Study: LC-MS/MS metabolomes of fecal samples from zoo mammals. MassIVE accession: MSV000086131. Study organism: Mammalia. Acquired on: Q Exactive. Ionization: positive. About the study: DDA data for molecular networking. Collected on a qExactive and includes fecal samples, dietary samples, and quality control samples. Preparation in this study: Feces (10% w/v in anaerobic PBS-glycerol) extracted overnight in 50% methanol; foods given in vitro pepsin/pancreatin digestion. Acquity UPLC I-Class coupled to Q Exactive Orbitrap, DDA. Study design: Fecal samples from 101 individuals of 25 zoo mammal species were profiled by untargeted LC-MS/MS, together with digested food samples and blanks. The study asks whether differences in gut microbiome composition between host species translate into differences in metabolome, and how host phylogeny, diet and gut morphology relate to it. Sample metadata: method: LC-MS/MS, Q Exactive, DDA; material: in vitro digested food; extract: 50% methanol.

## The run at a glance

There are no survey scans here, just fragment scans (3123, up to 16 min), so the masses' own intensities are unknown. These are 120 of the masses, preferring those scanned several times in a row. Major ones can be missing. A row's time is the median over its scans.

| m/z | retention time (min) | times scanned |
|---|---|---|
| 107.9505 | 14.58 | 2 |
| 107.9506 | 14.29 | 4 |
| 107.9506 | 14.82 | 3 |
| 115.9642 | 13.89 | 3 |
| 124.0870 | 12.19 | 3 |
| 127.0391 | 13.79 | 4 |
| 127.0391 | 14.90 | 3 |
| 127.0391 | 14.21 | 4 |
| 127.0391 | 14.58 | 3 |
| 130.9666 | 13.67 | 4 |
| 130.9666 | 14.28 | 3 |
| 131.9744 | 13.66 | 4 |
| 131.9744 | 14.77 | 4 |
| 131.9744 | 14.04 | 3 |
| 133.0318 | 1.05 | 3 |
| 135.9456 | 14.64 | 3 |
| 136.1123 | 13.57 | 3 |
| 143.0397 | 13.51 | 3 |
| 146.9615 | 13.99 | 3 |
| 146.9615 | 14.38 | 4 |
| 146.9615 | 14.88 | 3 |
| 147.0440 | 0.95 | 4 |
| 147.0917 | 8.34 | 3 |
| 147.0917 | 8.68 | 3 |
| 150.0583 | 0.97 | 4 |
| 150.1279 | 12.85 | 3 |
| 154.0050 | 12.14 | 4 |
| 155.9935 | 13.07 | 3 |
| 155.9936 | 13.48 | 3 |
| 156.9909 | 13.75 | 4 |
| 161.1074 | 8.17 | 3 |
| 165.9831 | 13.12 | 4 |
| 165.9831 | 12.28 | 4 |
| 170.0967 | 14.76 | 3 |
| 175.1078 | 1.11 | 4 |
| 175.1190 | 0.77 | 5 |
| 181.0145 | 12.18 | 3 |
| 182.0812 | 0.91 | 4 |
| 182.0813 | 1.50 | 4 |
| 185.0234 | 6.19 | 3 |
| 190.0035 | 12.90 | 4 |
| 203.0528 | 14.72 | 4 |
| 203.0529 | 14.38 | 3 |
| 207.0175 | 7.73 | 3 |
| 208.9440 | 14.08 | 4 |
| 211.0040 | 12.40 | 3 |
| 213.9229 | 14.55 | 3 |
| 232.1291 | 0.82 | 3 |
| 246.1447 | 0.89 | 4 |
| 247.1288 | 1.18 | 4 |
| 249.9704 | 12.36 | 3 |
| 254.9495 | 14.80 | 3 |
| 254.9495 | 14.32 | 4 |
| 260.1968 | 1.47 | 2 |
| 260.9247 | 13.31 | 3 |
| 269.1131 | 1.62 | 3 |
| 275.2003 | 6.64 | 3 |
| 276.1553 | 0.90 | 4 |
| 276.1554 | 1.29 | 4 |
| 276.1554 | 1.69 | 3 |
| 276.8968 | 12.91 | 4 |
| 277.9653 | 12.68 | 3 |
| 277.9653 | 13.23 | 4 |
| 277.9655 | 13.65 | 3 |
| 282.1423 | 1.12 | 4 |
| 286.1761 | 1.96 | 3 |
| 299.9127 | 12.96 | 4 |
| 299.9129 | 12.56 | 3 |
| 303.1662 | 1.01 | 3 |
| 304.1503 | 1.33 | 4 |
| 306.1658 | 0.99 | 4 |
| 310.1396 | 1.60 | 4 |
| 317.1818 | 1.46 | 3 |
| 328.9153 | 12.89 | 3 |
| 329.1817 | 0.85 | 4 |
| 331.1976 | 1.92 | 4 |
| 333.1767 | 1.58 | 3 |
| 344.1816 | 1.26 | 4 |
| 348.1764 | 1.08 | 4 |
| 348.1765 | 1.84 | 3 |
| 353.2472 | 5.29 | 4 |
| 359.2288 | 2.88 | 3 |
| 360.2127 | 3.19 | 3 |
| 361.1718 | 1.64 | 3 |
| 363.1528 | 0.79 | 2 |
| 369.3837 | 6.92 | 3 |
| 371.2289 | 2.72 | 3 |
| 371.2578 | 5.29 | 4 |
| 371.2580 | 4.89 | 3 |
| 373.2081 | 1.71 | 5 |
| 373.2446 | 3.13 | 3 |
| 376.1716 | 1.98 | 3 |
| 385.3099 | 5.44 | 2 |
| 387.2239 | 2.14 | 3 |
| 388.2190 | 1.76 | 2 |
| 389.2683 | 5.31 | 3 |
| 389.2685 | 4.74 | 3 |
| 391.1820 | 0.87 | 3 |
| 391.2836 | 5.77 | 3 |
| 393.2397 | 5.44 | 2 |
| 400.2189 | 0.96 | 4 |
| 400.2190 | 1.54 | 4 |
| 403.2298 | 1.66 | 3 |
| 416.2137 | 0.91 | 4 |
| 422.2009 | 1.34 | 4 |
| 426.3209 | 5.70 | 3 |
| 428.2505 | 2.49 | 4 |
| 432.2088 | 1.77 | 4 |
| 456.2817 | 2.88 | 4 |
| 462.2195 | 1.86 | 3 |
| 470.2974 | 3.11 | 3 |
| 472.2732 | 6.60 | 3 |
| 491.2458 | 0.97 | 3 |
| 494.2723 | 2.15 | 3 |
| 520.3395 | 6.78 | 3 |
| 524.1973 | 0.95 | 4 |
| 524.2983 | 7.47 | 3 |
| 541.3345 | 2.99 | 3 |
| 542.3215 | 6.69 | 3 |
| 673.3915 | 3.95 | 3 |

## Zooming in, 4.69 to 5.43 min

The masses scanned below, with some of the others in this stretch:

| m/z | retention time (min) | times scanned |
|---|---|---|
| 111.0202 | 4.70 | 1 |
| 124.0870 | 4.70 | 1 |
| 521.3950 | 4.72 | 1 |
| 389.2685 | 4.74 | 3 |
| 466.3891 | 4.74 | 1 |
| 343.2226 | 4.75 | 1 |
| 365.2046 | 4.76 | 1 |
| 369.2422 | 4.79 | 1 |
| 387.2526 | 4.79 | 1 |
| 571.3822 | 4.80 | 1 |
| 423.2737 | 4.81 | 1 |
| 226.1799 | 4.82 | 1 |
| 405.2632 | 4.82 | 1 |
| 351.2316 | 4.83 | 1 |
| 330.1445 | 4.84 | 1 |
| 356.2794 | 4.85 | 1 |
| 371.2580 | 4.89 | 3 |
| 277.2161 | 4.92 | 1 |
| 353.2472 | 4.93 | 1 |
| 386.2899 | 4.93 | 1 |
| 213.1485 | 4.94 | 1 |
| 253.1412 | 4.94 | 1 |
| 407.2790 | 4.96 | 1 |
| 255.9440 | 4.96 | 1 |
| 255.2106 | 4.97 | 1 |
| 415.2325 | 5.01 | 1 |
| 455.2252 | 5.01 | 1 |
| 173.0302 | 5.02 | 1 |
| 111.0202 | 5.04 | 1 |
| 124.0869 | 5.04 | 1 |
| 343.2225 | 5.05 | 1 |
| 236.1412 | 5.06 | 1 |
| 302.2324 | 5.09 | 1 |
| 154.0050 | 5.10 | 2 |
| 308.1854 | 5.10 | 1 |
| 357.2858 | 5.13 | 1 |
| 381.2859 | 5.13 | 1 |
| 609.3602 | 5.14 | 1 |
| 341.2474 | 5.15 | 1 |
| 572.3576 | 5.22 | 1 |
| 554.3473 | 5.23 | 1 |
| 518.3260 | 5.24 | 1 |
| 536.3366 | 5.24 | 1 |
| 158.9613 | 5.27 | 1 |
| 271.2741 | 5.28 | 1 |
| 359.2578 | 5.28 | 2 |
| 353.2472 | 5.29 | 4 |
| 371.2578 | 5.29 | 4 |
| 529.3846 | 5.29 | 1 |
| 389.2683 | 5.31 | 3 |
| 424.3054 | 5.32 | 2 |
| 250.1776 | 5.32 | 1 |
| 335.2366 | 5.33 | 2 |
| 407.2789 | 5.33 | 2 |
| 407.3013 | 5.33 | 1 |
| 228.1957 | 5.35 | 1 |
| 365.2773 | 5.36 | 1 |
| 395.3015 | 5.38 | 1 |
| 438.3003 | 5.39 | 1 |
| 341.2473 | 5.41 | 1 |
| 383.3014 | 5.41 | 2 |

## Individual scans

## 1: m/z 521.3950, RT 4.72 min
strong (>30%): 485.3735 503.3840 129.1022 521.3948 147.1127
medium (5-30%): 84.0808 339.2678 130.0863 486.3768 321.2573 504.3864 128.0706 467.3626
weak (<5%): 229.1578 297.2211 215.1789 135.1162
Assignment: Lys-DCA, C30H52N2O5, [M+H]+, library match (level 2). SMILES CC(CCC(=O)NC(CCCCN)C(=O)O)C1CCC2C3CCC4CC(O)CCC4(C)C3CC(O)C12C The spectrum does not separate it from Lys-CDCA (CC(CCC(=O)NC(CCCCN)C(=O)O)C1CCC2C3C(O)CC4CC(O)CCC4(C)C3CCC12C).
Annotated peaks:
- 84.0808 C5H10N+
- 128.0706 C6H10NO2+
- 129.1022 C6H13N2O+
- 130.0863 C6H12NO2+
- 135.1162 C10H15+
- 147.1127 C6H15N2O2+
- 215.1789 C16H23+
- 229.1578 C16H21O+
- 467.3626 C30H47N2O2+ (loss of 3 H2O)
- 485.3735 C30H49N2O3+ (loss of 2 H2O)
- 503.3840 C30H51N2O4+ (loss of H2O)
- 521.3948 precursor

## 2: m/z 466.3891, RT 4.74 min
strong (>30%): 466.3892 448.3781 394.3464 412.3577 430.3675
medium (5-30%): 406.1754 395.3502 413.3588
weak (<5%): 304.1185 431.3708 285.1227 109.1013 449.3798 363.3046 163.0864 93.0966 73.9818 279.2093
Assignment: C28H52NO4+; most likely C28H51NO4 as [M+H]+. No structure assigned. Estimated probability 0.98. Likely class: Steroids and steroid derivatives.
Annotated peaks:
- 109.1013 C8H13+
- 363.3046 C27H39+
- 394.3464 C28H44N+
- 412.3577 C28H46NO+ (loss of 3 H2O)
- 430.3675 C28H48NO2+ (loss of 2 H2O)
- 448.3781 C28H50NO3+ (loss of H2O)
- 466.3892 precursor

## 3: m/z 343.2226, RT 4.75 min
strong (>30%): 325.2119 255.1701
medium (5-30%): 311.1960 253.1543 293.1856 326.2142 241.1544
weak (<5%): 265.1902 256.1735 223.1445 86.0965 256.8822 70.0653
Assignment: C17H31N2O5+; most likely C17H30N2O5 as [M+H]+. No structure assigned. Estimated probability 0.90.
Annotated peaks:
- 241.1544 C12H21N2O3+
- 253.1543 C13H21N2O3+ (loss of C4H10O2)
- 255.1701 C13H23N2O3+ (loss of C4H8O2)
- 265.1902 C15H25N2O2+ (loss of C2H6O3)
- 293.1856 C16H25N2O3+
- 311.1960 C16H27N2O4+ (loss of CH4O)
- 325.2119 C17H29N2O4+ (loss of H2O)
Possible structures for C17H30N2O5 [M+H]+ (probability):
- CCCCC12CN3CC(C)(CN(C1)C3C(O)C(O)C(O)CO)C2=O (21%)
- not listed (79%)

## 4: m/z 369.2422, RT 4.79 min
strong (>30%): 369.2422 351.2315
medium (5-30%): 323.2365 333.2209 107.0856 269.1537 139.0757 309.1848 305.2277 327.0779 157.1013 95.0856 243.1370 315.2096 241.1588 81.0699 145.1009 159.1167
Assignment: The ion is C24H33O3+. Estimated probability 0.99.
Annotated peaks:
- 81.0699 C6H9+
- 95.0856 C7H11+
- 107.0856 C8H11+
- 139.0757 C8H11O2+
- 145.1009 C11H13+
- 157.1013 C12H13+
- 159.1167 C12H15+
- 241.1588 C17H21O+
- 243.1370 C16H19O2+
- 269.1537 C18H21O2+
- 309.1848 C21H25O2+ (loss of C3H8O)
- 323.2365 C23H31O+ (loss of CH2O2)
- 333.2209 C24H29O+ (loss of 2 H2O)
- 351.2315 C24H31O2+ (loss of H2O)
- 369.2422 precursor

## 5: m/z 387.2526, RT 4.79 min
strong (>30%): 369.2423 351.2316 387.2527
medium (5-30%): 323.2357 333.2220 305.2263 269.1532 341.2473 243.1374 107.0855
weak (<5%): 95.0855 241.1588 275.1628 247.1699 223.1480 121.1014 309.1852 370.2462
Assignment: Level 3: related to the [M+H-H2O]+ ion of 12-Ketolithocholic acid, CC(CCC(=O)O)C1CCC2C3CCC4CC(O)CCC4(C)C3CC(=O)C12C, with +O -H2 (+13.9793 Da). That gives C24H35O4+. Suggests CH2 oxidized to a carbonyl. The scaffold is a hypothesis.
Annotated peaks:
- 95.0855 C7H11+
- 107.0855 C8H11+
- 121.1014 C9H13+
- 223.1480 C17H19+
- 241.1588 C17H21O+
- 243.1374 C16H19O2+
- 247.1699 C16H23O2+
- 269.1532 C18H21O2+
- 333.2220 C24H29O+ (loss of 3 H2O)
- 341.2473 C23H33O2+ (loss of CH2O2)
- 351.2316 C24H31O2+ (loss of 2 H2O)
- 369.2423 C24H33O3+ (loss of H2O)
- 387.2527 precursor

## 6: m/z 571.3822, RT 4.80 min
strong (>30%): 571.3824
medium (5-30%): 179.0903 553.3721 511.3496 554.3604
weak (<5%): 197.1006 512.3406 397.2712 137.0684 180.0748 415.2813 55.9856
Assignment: C30H52N4NaO5+; most likely C30H52N4O5 as [M+Na]+. No structure assigned. Estimated probability 0.98.
Annotated peaks:
- 137.0684 C5H10N2NaO+
- 179.0903 C6H12N4NaO+
- 197.1006 C6H14N4NaO2+
- 397.2712 C24H38NaO3+
- 511.3496 C29H48N2NaO4+ (loss of CH4N2O)
- 553.3721 C30H50N4NaO4+ (loss of H2O)
- 571.3824 precursor
Possible structures for C30H52N4O5 [M+Na]+ (probability):
- Arg-DCA, CC(CCC(=O)NC(CCCNC(=N)N)C(=O)O)C1CCC2C3CCC4CC(O)CCC4(C)C3CC(O)C12C (17%)
- Arg-UDCA, CC(CCC(=O)NC(CCCNC(=N)N)C(=O)O)C1CCC2C3C(O)CC4CC(O)CCC4(C)C3CCC12C (5%)
- CC(CCC(=O)NC(CCCN=C(N)N)C(=O)O)C1CCC2C3C(O)CC4CCCCC4(C)C3CC(O)C12C (in silico) (3%)
- not listed (75%)

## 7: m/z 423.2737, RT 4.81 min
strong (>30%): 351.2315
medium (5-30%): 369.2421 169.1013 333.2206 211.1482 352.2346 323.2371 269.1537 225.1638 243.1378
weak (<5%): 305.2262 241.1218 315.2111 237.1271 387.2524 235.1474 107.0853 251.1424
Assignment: Level 3: related to the [M+H]+ ion of 3alpha,6beta,7beta,12alpha-Tetrahydroxy-5beta-cholan-24-oic Acid, CC(CCC(=O)O)C1CCC2C3C(O)C(O)C4CC(O)CCC4(C)C3CC(O)C12C, with -H2 (-2.0157 Da). Likely C24H38O6, observed as [M+H]+. Most simply two fewer hydrogens (one more ring or double bond), position undetermined. The scaffold is a hypothesis.
Annotated peaks:
- 107.0853 C8H11+
- 169.1013 C13H13+
- 211.1482 C16H19+
- 225.1638 C17H21+
- 305.2262 C23H29+
- 323.2371 C23H31O+
- 333.2206 C24H29O+
- 351.2315 C24H31O2+
- 369.2421 C24H33O3+ (loss of 3 H2O)
- 387.2524 C24H35O4+ (loss of 2 H2O)

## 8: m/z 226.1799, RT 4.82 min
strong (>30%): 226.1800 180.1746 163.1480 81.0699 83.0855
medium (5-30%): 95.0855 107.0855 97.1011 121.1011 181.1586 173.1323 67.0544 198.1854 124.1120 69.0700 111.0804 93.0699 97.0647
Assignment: The ion is C13H24NO2+. Estimated probability 1.00.
Annotated peaks:
- 67.0544 C5H7+
- 69.0700 C5H9+
- 81.0699 C6H9+
- 83.0855 C6H11+
- 93.0699 C7H9+
- 95.0855 C7H11+
- 97.0647 C6H9O+
- 97.1011 C7H13+
- 107.0855 C8H11+
- 111.0804 C7H11O+
- 121.1011 C9H13+
- 124.1120 C8H14N+
- 163.1480 C12H19+ (loss of CH5NO2)
- 173.1323 C13H17+ (loss of 2 H2O + NH3)
- 180.1746 C12H22N+ (loss of CH2O2)
- 181.1586 C12H21O+ (loss of CH3NO)
- 198.1854 C12H24NO+ (loss of CO)
- 226.1800 precursor
Possible structures (probability):
- 13-amino-13-oxotridecanoic acid, NC(=O)CCCCCCCCCCCC(=O)O as [M+H-H2O]+ (in silico) (9%)
- azacyclotetradecane-2,14-dione, O=C1CCCCCCCCCCCC(=O)N1 as [M+H]+ (3%)
- 12-(methylamino)-12-oxododecanoic acid, CNC(=O)CCCCCCCCCCC(=O)O as [M+H-H2O]+ (3%)
- not listed (85%)

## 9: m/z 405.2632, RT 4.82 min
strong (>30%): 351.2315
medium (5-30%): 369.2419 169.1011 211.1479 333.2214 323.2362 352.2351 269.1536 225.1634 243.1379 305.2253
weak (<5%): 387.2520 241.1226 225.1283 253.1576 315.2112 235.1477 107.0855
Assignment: Comes out with scan 7, and the two masses fit one molecule, C24H38O6, as [M+H]+ there and [M+H-H2O]+ here. That would make the ion C24H37O5+.
Annotated peaks:
- 169.1011 C13H13+
- 211.1479 C16H19+
- 225.1634 C17H21+
- 243.1379 C16H19O2+
- 305.2253 C23H29+
- 323.2362 C23H31O+
- 333.2214 C24H29O+
- 351.2315 C24H31O2+ (loss of 3 H2O)
- 369.2419 C24H33O3+ (loss of 2 H2O)
- 387.2520 C24H35O4+ (loss of H2O)
Possible structures for C24H36O5 [M+H]+ (probability):
- 7beta-hydroxy-3,12-dioxo-5beta-cholan-24-oate, CC(CCC(=O)O)C1CCC2C3C(O)CC4CC(=O)CCC4(C)C3CC(=O)C12C (8%)
- CC(CCC(=O)O)C1CC(=O)C2=C3CCC4CC(O)CCC4(C)C3CC(O)C21C (8%)
- not listed (84%)

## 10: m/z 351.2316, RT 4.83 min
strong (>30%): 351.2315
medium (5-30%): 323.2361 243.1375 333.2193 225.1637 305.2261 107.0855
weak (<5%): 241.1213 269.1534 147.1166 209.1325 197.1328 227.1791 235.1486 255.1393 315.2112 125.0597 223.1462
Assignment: The ion is C24H31O2+. Estimated probability 1.00.
Annotated peaks:
- 107.0855 C8H11+
- 125.0597 C7H9O2+
- 147.1166 C11H15+
- 197.1328 C15H17+
- 209.1325 C16H17+
- 225.1637 C17H21+
- 227.1791 C17H23+
- 235.1486 C18H19+
- 241.1213 C16H17O2+
- 243.1375 C16H19O2+
- 269.1534 C18H21O2+ (loss of C6H10)
- 305.2261 C23H29+ (loss of CH2O2)
- 315.2112 C24H27+ (loss of 2 H2O)
- 323.2361 C23H31O+ (loss of CO)
- 351.2315 precursor

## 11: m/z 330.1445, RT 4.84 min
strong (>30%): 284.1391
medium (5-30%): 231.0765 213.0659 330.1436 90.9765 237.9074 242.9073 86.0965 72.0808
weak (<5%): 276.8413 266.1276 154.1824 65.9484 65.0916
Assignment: C17H20N3O4+; most likely C17H19N3O4 as [M+H]+. No structure assigned. Estimated probability 0.95.
Annotated peaks:
- 72.0808 C4H10N+
- 86.0965 C5H12N+
- 213.0659 C12H9N2O2+
- 231.0765 C12H11N2O3+ (loss of C5H9NO)
- 284.1391 C16H18N3O2+ (loss of CH2O2)
- 330.1436 precursor
Possible structures for C17H19N3O4 [M+H]+ (probability):
- Cc1cc(=O)c(C(=O)NC(C(=O)O)C(C)C)nn1-c1ccccc1 (in silico) (17%)
- not listed (83%)

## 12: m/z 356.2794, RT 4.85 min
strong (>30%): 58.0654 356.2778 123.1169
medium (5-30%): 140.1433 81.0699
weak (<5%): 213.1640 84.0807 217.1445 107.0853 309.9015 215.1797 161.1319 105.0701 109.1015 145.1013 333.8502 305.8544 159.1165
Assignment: C20H38NO4+; most likely C20H37NO4 as [M+H]+. No structure assigned. Estimated probability 0.96. Likely class: Fatty Acyls.
Annotated peaks:
- 58.0654 C3H8N+
- 81.0699 C6H9+
- 123.1169 C9H15+
- 140.1433 C9H18N+
- 356.2778 precursor
Possible structures for C20H37NO4 [M+H]+ (probability):
- COC(=O)CCCCCCCCC(=O)OC1CC(C)(C)NC(C)(C)C1 (in silico) (11%)
- CCC(C)(CC(C)(C)C(=O)OC)C(=O)OC1CC(C)(C)NC(C)(C)C1 (3%)
- not listed (86%)

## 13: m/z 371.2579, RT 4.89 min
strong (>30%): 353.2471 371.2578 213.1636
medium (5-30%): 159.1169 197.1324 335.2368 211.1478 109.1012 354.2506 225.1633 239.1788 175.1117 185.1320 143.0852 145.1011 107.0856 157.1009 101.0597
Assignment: The ion is C24H35O3+. Estimated probability 1.00.
Annotated peaks:
- 101.0597 C5H9O2+
- 107.0856 C8H11+
- 109.1012 C8H13+
- 143.0852 C11H11+
- 145.1011 C11H13+
- 157.1009 C12H13+
- 159.1169 C12H15+
- 175.1117 C12H15O+
- 185.1320 C14H17+
- 197.1324 C15H17+
- 211.1478 C16H19+
- 213.1636 C16H21+
- 225.1633 C17H21+
- 239.1788 C18H23+
- 335.2368 C24H31O+ (loss of 2 H2O)
- 353.2471 C24H33O2+ (loss of H2O)
- 371.2578 precursor

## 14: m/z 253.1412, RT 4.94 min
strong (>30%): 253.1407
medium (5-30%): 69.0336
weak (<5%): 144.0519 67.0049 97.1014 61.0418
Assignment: Best ion formula, uncertain: C12H22NaO4+. This ion alone may not settle the call. Estimated probability 0.57.
Annotated peaks:
- 69.0336 C4H5O+
- 97.1014 C7H13+
- 253.1407 precursor

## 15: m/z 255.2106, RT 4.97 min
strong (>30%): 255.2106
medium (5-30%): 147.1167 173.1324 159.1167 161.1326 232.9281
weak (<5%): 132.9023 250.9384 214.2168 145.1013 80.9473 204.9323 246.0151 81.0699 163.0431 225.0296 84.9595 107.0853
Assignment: Best ion formula, uncertain: C19H27+. Estimated probability 0.75.
Annotated peaks:
- 81.0699 C6H9+
- 107.0853 C8H11+
- 145.1013 C11H13+
- 147.1167 C11H15+
- 159.1167 C12H15+ (loss of C7H12)
- 161.1326 C12H17+ (loss of C7H10)
- 173.1324 C13H17+ (loss of C6H10)
- 255.2106 precursor

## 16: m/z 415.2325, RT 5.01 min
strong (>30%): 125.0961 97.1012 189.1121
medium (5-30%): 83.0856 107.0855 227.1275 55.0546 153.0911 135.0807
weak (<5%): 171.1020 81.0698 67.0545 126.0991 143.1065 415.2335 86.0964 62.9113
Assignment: The ion is C21H35O8+. Estimated probability 0.94.
Annotated peaks:
- 55.0546 C4H7+
- 83.0856 C6H11+
- 97.1012 C7H13+
- 107.0855 C8H11+
- 125.0961 C8H13O+
- 135.0807 C9H11O+
- 153.0911 C9H13O2+
- 189.1121 C9H17O4+
- 227.1275 C12H19O4+
- 415.2335 precursor

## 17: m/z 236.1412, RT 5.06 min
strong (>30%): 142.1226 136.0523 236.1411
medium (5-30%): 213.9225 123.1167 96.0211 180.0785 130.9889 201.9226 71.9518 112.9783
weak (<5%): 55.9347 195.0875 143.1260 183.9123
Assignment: Best ion formula, uncertain: C11H23ClNO2+. Estimated probability 0.66.
Annotated peaks:
- 96.0211 C2H7ClNO+
- 123.1167 C9H15+
- 136.0523 C5H11ClNO+
- 142.1226 C8H16NO+ (loss of C3H7ClO)
- 180.0785 C7H15ClNO2+ (loss of C4H8)
- 236.1411 precursor
Possible structures for C11H22ClNO2 [M+H]+ (probability):
- CC1(C)CC(O)CC(C)(C)N1OCCCl (in silico) (20%)
- not listed (80%)

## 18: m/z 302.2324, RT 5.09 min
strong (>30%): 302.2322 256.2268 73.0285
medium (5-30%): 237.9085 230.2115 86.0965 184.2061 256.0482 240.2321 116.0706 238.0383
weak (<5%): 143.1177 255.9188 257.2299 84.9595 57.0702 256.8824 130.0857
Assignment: Best ion formula, uncertain: C16H32NO4+. Estimated probability 0.89.
Annotated peaks:
- 73.0285 C3H5O2+
- 86.0965 C5H12N+
- 116.0706 C5H10NO2+
- 184.2061 C12H26N+
- 230.2115 C13H28NO2+ (loss of C3H4O2)
- 240.2321 C15H30NO+ (loss of CH2O3)
- 256.2268 C15H30NO2+ (loss of CH2O2)
- 302.2322 precursor

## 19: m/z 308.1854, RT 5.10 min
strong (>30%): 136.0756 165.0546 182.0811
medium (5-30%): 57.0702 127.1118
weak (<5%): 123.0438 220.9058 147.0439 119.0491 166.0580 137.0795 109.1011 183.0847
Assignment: C17H25NO4, seen as [M+H]+. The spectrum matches Tyr-C8:0, CCCCCCCC(=O)NC(Cc1ccc(O)cc1)C(=O)O (MSI level 2). Regioisomers cannot be ruled out by MS2. (Organic acids and derivatives > Carboxylic acids and derivatives).
Annotated peaks:
- 57.0702 C4H9+
- 109.1011 C8H13+
- 119.0491 C8H7O+
- 123.0438 C7H7O2+
- 127.1118 C8H15O+
- 136.0756 C8H10NO+ tyrosine immonium
- 147.0439 C9H7O2+
- 165.0546 C9H9O3+
- 182.0811 C9H12NO3+

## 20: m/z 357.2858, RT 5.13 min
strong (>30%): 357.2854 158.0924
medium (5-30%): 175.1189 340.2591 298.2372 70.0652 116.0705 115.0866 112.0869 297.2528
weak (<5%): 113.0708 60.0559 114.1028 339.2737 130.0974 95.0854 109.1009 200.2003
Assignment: C18H36N4O3, seen as [M+H]+. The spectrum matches Arg-C12:0, CCCCCCCCCCCC(=O)NC(CCCNC(=N)N)C(=O)O (MSI level 2). Chain, branch and double-bond positions are not determined. Class: Carboxylic acids and derivatives.
Annotated peaks:
- 70.0652 C4H8N+
- 95.0854 C7H11+
- 109.1009 C8H13+
- 112.0869 C5H10N3+
- 113.0708 C5H9N2O+
- 114.1028 C5H12N3+
- 115.0866 C5H11N2O+
- 116.0705 C5H10NO2+
- 130.0974 C5H12N3O+
- 158.0924 C6H12N3O2+
- 175.1189 C6H15N4O2+
- 200.2003 C12H26NO+
- 297.2528 C17H33N2O2+ (loss of CH4N2O)
- 298.2372 C17H32NO3+ (loss of CH5N3)
- 340.2591 C18H34N3O3+ (loss of NH3)
- 357.2854 precursor

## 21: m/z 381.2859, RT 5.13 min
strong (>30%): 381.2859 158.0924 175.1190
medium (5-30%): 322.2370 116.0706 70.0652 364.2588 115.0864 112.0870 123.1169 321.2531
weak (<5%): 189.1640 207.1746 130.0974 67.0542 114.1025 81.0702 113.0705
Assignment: C20H37N4O3+; most likely C20H36N4O3 as [M+H]+. No structure assigned. Estimated probability 0.92. Likely class: Carboxylic acids and derivatives.
Annotated peaks:
- 67.0542 C5H7+
- 70.0652 C4H8N+
- 81.0702 C6H9+
- 112.0870 C5H10N3+
- 113.0705 C5H9N2O+
- 114.1025 C5H12N3+
- 115.0864 C5H11N2O+
- 116.0706 C5H10NO2+
- 123.1169 C9H15+
- 130.0974 C5H12N3O+
- 158.0924 C6H12N3O2+
- 175.1190 C6H15N4O2+
- 189.1640 C14H21+
- 207.1746 C14H23O+
- 321.2531 C19H33N2O2+ (loss of CH4N2O)
- 322.2370 C19H32NO3+ (loss of CH5N3)
- 364.2588 C20H34N3O3+ (loss of NH3)
- 381.2859 precursor

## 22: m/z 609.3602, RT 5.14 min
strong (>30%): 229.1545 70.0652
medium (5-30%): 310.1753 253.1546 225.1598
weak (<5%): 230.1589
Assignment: Small ions: 70.0652 C4H8N+. Possible markers: 70.0652 (proline immonium).

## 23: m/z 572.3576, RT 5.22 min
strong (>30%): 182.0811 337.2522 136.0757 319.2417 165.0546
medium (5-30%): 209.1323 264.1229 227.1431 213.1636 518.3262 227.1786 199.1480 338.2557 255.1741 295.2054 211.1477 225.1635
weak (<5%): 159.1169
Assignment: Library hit: Tyr-CA; C33H49NO7; [M+H]+; CC(CCC(=O)NC(Cc1ccc(O)cc1)C(=O)O)C1CCC2C3C(O)CC4CC(O)CCC4(C)C3CC(O)C12C. A positional isomer or stereoisomer could give the same spectrum.
Annotated peaks:
- 136.0757 C8H10NO+ tyrosine immonium
- 159.1169 C12H15+
- 165.0546 C9H9O3+
- 182.0811 C9H12NO3+
- 199.1480 C15H19+
- 209.1323 C16H17+
- 211.1477 C16H19+
- 213.1636 C16H21+
- 225.1635 C17H21+
- 227.1431 C16H19O+
- 227.1786 C17H23+
- 255.1741 C18H23O+
- 264.1229 C14H18NO4+
- 295.2054 C21H27O+
- 319.2417 C24H31+
- 337.2522 C24H33O+
- 518.3262 C33H44NO4+ (loss of 3 H2O)

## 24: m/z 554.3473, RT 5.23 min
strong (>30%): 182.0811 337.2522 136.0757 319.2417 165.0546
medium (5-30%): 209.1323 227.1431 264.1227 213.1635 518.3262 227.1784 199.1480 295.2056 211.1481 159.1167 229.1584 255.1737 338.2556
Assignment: Comes out with scan 23, and together they fit one molecule, C33H49NO7, as [M+H]+ there and [M+H-H2O]+ here. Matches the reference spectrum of Tyr-CA. Formula C33H49NO7, ion [M+H-H2O]+, structure CC(CCC(=O)NC(Cc1ccc(O)cc1)C(=O)O)C1CCC2C3C(O)CC4CC(O)CCC4(C)C3CC(O)C12C.
Annotated peaks:
- 136.0757 C8H10NO+ tyrosine immonium
- 159.1167 C12H15+
- 165.0546 C9H9O3+
- 182.0811 C9H12NO3+
- 199.1480 C15H19+
- 209.1323 C16H17+
- 211.1481 C16H19+
- 213.1635 C16H21+
- 227.1431 C16H19O+
- 227.1784 C17H23+
- 229.1584 C16H21O+
- 255.1737 C18H23O+
- 264.1227 C14H18NO4+
- 295.2056 C21H27O+
- 319.2417 C24H31+
- 337.2522 C24H33O+
- 518.3262 C33H44NO4+ (loss of 2 H2O)

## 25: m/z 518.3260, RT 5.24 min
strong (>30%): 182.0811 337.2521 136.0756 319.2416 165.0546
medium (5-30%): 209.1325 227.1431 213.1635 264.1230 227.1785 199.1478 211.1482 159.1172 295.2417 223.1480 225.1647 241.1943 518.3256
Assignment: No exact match. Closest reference: Tyr-DCA, CC(CCC(=O)NC(Cc1ccc(O)cc1)C(=O)O)C1CCC2C3CCC4CC(O)CCC4(C)C3CC(O)C12C ([M+H-2H2O]+ 520.3421), shifted by -2.0157 (-H2). Ion formula C33H44NO4+. The scaffold is a hypothesis.
Annotated peaks:
- 136.0756 C8H10NO+
- 159.1172 C12H15+
- 165.0546 C9H9O3+
- 182.0811 C9H12NO3+
- 199.1478 C15H19+
- 209.1325 C16H17+
- 211.1482 C16H19+
- 213.1635 C16H21+
- 223.1480 C17H19+
- 225.1647 C17H21+
- 227.1431 C16H19O+
- 227.1785 C17H23+
- 241.1943 C18H25+
- 264.1230 C14H18NO4+
- 319.2416 C24H31+
- 337.2521 C24H33O+
- 518.3256 precursor

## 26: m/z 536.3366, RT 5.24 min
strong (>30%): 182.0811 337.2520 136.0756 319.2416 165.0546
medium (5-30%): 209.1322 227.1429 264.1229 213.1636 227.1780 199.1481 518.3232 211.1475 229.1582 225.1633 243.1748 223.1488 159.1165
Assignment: Comes out with scan 23, and together they fit one molecule, C33H49NO7, as [M+H]+ there and [M+H-2H2O]+ here. Neutral formula C33H49NO7 ([M+H-2H2O]+); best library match Tyr-CA, SMILES CC(CCC(=O)NC(Cc1ccc(O)cc1)C(=O)O)C1CCC2C3C(O)CC4CC(O)CCC4(C)C3CC(O)C12C.
Annotated peaks:
- 136.0756 C8H10NO+ tyrosine immonium
- 159.1165 C12H15+
- 165.0546 C9H9O3+
- 182.0811 C9H12NO3+
- 199.1481 C15H19+
- 209.1322 C16H17+
- 211.1475 C16H19+
- 213.1636 C16H21+
- 223.1488 C17H19+
- 225.1633 C17H21+
- 227.1429 C16H19O+
- 229.1582 C16H21O+
- 243.1748 C17H23O+
- 264.1229 C14H18NO4+
- 319.2416 C24H31+
- 337.2520 C24H33O+

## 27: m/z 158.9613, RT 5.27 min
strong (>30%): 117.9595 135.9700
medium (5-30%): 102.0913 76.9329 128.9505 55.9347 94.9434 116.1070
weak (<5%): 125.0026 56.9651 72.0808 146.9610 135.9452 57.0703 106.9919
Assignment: Likely salt cluster ion. Estimated probability 0.80.

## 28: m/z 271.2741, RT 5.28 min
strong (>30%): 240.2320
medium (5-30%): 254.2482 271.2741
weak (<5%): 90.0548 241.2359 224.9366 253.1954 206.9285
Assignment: C16H35N2O+; most likely C16H34N2O as [M+H]+. No structure assigned. Estimated probability 0.98.
Annotated peaks:
- 240.2320 C15H30NO+ (loss of CH5N)
- 254.2482 C16H32NO+ (loss of NH3)
- 271.2741 precursor

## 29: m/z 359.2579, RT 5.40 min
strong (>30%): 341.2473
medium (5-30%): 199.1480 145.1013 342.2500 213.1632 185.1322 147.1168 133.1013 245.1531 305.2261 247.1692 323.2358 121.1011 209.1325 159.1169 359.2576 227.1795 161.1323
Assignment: The ion is C23H35O3+. Estimated probability 1.00.
Annotated peaks:
- 121.1011 C9H13+
- 133.1013 C10H13+
- 145.1013 C11H13+
- 147.1168 C11H15+
- 159.1169 C12H15+
- 161.1323 C12H17+
- 185.1322 C14H17+
- 199.1480 C15H19+
- 213.1632 C16H21+
- 227.1795 C17H23+
- 245.1531 C16H21O2+
- 247.1692 C16H23O2+
- 305.2261 C23H29+ (loss of 3 H2O)
- 341.2473 C23H33O2+ (loss of H2O)
- 359.2576 precursor

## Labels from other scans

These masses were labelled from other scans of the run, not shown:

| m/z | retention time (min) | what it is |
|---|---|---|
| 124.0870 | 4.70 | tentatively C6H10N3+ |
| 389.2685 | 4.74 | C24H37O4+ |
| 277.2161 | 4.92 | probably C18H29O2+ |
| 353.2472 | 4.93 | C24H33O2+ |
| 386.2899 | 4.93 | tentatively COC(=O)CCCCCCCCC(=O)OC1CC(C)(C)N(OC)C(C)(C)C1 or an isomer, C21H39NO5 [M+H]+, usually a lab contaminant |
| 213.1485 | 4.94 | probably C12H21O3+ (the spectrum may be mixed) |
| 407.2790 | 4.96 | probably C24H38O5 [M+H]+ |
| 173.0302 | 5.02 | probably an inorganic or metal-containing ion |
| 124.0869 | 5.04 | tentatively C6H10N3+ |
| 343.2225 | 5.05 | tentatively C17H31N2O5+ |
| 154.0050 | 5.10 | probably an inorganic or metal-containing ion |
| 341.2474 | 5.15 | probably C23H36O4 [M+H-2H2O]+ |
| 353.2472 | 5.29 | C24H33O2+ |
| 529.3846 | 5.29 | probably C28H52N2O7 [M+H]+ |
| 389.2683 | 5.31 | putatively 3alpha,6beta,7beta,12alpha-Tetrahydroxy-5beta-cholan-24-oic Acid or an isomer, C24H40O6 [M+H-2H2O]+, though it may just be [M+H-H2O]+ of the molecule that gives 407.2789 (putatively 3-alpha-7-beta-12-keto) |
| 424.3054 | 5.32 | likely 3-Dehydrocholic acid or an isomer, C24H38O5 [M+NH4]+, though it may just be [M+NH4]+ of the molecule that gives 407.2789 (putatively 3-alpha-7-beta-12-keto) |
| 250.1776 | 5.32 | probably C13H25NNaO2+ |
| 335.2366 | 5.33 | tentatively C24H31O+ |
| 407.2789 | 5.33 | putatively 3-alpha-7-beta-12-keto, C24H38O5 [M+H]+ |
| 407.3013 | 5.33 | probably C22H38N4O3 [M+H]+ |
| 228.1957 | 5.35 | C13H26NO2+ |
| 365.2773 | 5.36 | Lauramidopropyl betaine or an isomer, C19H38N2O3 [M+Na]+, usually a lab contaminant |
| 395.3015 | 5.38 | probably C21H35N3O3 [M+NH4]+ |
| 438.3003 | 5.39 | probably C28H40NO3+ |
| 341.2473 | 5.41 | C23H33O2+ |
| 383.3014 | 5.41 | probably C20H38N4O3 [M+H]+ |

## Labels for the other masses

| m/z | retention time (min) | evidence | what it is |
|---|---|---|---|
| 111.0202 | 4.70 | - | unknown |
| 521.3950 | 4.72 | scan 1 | putatively Lys-DCA or an isomer, C30H52N2O5 [M+H]+ |
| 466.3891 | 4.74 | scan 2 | probably C28H51NO4 [M+H]+ |
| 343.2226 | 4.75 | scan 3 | probably C17H30N2O5 [M+H]+ |
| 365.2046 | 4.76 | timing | probably [M+Na]+ of the molecule that gives 343.2226 (C17H30N2O5) |
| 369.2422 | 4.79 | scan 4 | C24H33O3+ |
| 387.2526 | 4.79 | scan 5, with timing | probably [M+H-2H2O]+ of the molecule that gives 423.2737 (C24H38O6) |
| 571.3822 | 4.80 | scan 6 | probably C30H52N4O5 [M+Na]+ |
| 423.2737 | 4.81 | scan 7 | probably C24H38O6 [M+H]+ |
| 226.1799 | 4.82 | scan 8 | C13H24NO2+ |
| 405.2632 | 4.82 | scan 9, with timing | probably [M+H-H2O]+ of the molecule that gives 423.2737 (C24H38O6) |
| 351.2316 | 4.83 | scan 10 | C24H31O2+ |
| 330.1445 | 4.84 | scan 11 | probably C17H19N3O4 [M+H]+ |
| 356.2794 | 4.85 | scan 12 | probably C20H37NO4 [M+H]+ |
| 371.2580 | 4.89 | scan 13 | C24H35O3+ |
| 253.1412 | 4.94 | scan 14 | tentatively C12H22NaO4+ |
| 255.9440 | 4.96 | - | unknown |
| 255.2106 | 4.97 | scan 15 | tentatively C19H27+ |
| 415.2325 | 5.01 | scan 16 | C21H35O8+ |
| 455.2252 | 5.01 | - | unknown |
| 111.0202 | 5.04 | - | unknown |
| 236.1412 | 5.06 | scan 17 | tentatively C11H23ClNO2+ |
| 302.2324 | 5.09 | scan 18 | tentatively C16H32NO4+ |
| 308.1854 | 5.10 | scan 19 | putatively Tyr-C8:0, C17H25NO4 [M+H]+ |
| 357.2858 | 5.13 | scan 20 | putatively Arg-C12:0 or an isomer, C18H36N4O3 [M+H]+ |
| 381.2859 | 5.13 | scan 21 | probably C20H36N4O3 [M+H]+ |
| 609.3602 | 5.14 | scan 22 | unknown |
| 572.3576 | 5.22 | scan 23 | putatively Tyr-CA, C33H49NO7 [M+H]+ |
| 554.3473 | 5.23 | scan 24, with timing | probably [M+H-H2O]+ of the molecule that gives 572.3576 (putatively Tyr-CA) |
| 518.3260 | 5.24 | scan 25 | C33H44NO4+ |
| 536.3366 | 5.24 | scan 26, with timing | probably [M+H-2H2O]+ of the molecule that gives 572.3576 (putatively Tyr-CA) |
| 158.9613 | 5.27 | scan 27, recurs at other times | probably a salt cluster ion (perhaps background, or a peak's tail) |
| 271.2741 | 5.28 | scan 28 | probably C16H34N2O [M+H]+ |
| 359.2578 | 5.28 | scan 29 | C23H35O3+ |
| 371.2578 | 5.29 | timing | probably [M+H-2H2O]+ of the molecule that gives 407.2789 (putatively 3-alpha-7-beta-12-keto) |

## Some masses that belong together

- At 4.75 min, 2 masses probably come from one molecule, C17H30N2O5: 343.2226 [M+H]+ and 365.2046 [M+Na]+.
- At 4.81 min, 3 masses probably come from one molecule, C24H38O6: 423.2737 [M+H]+, 405.2632 [M+H-H2O]+ and 387.2526 [M+H-2H2O]+.
- At 5.22 min, 3 masses probably come from one molecule, putatively Tyr-CA (C33H49NO7): 572.3576 [M+H]+, 554.3473 [M+H-H2O]+ and 536.3366 [M+H-2H2O]+.
- At 5.33 min, 2 masses probably come from one molecule, putatively 3-alpha-7-beta-12-keto (C24H38O5): 407.2789 [M+H]+ and 371.2578 [M+H-2H2O]+.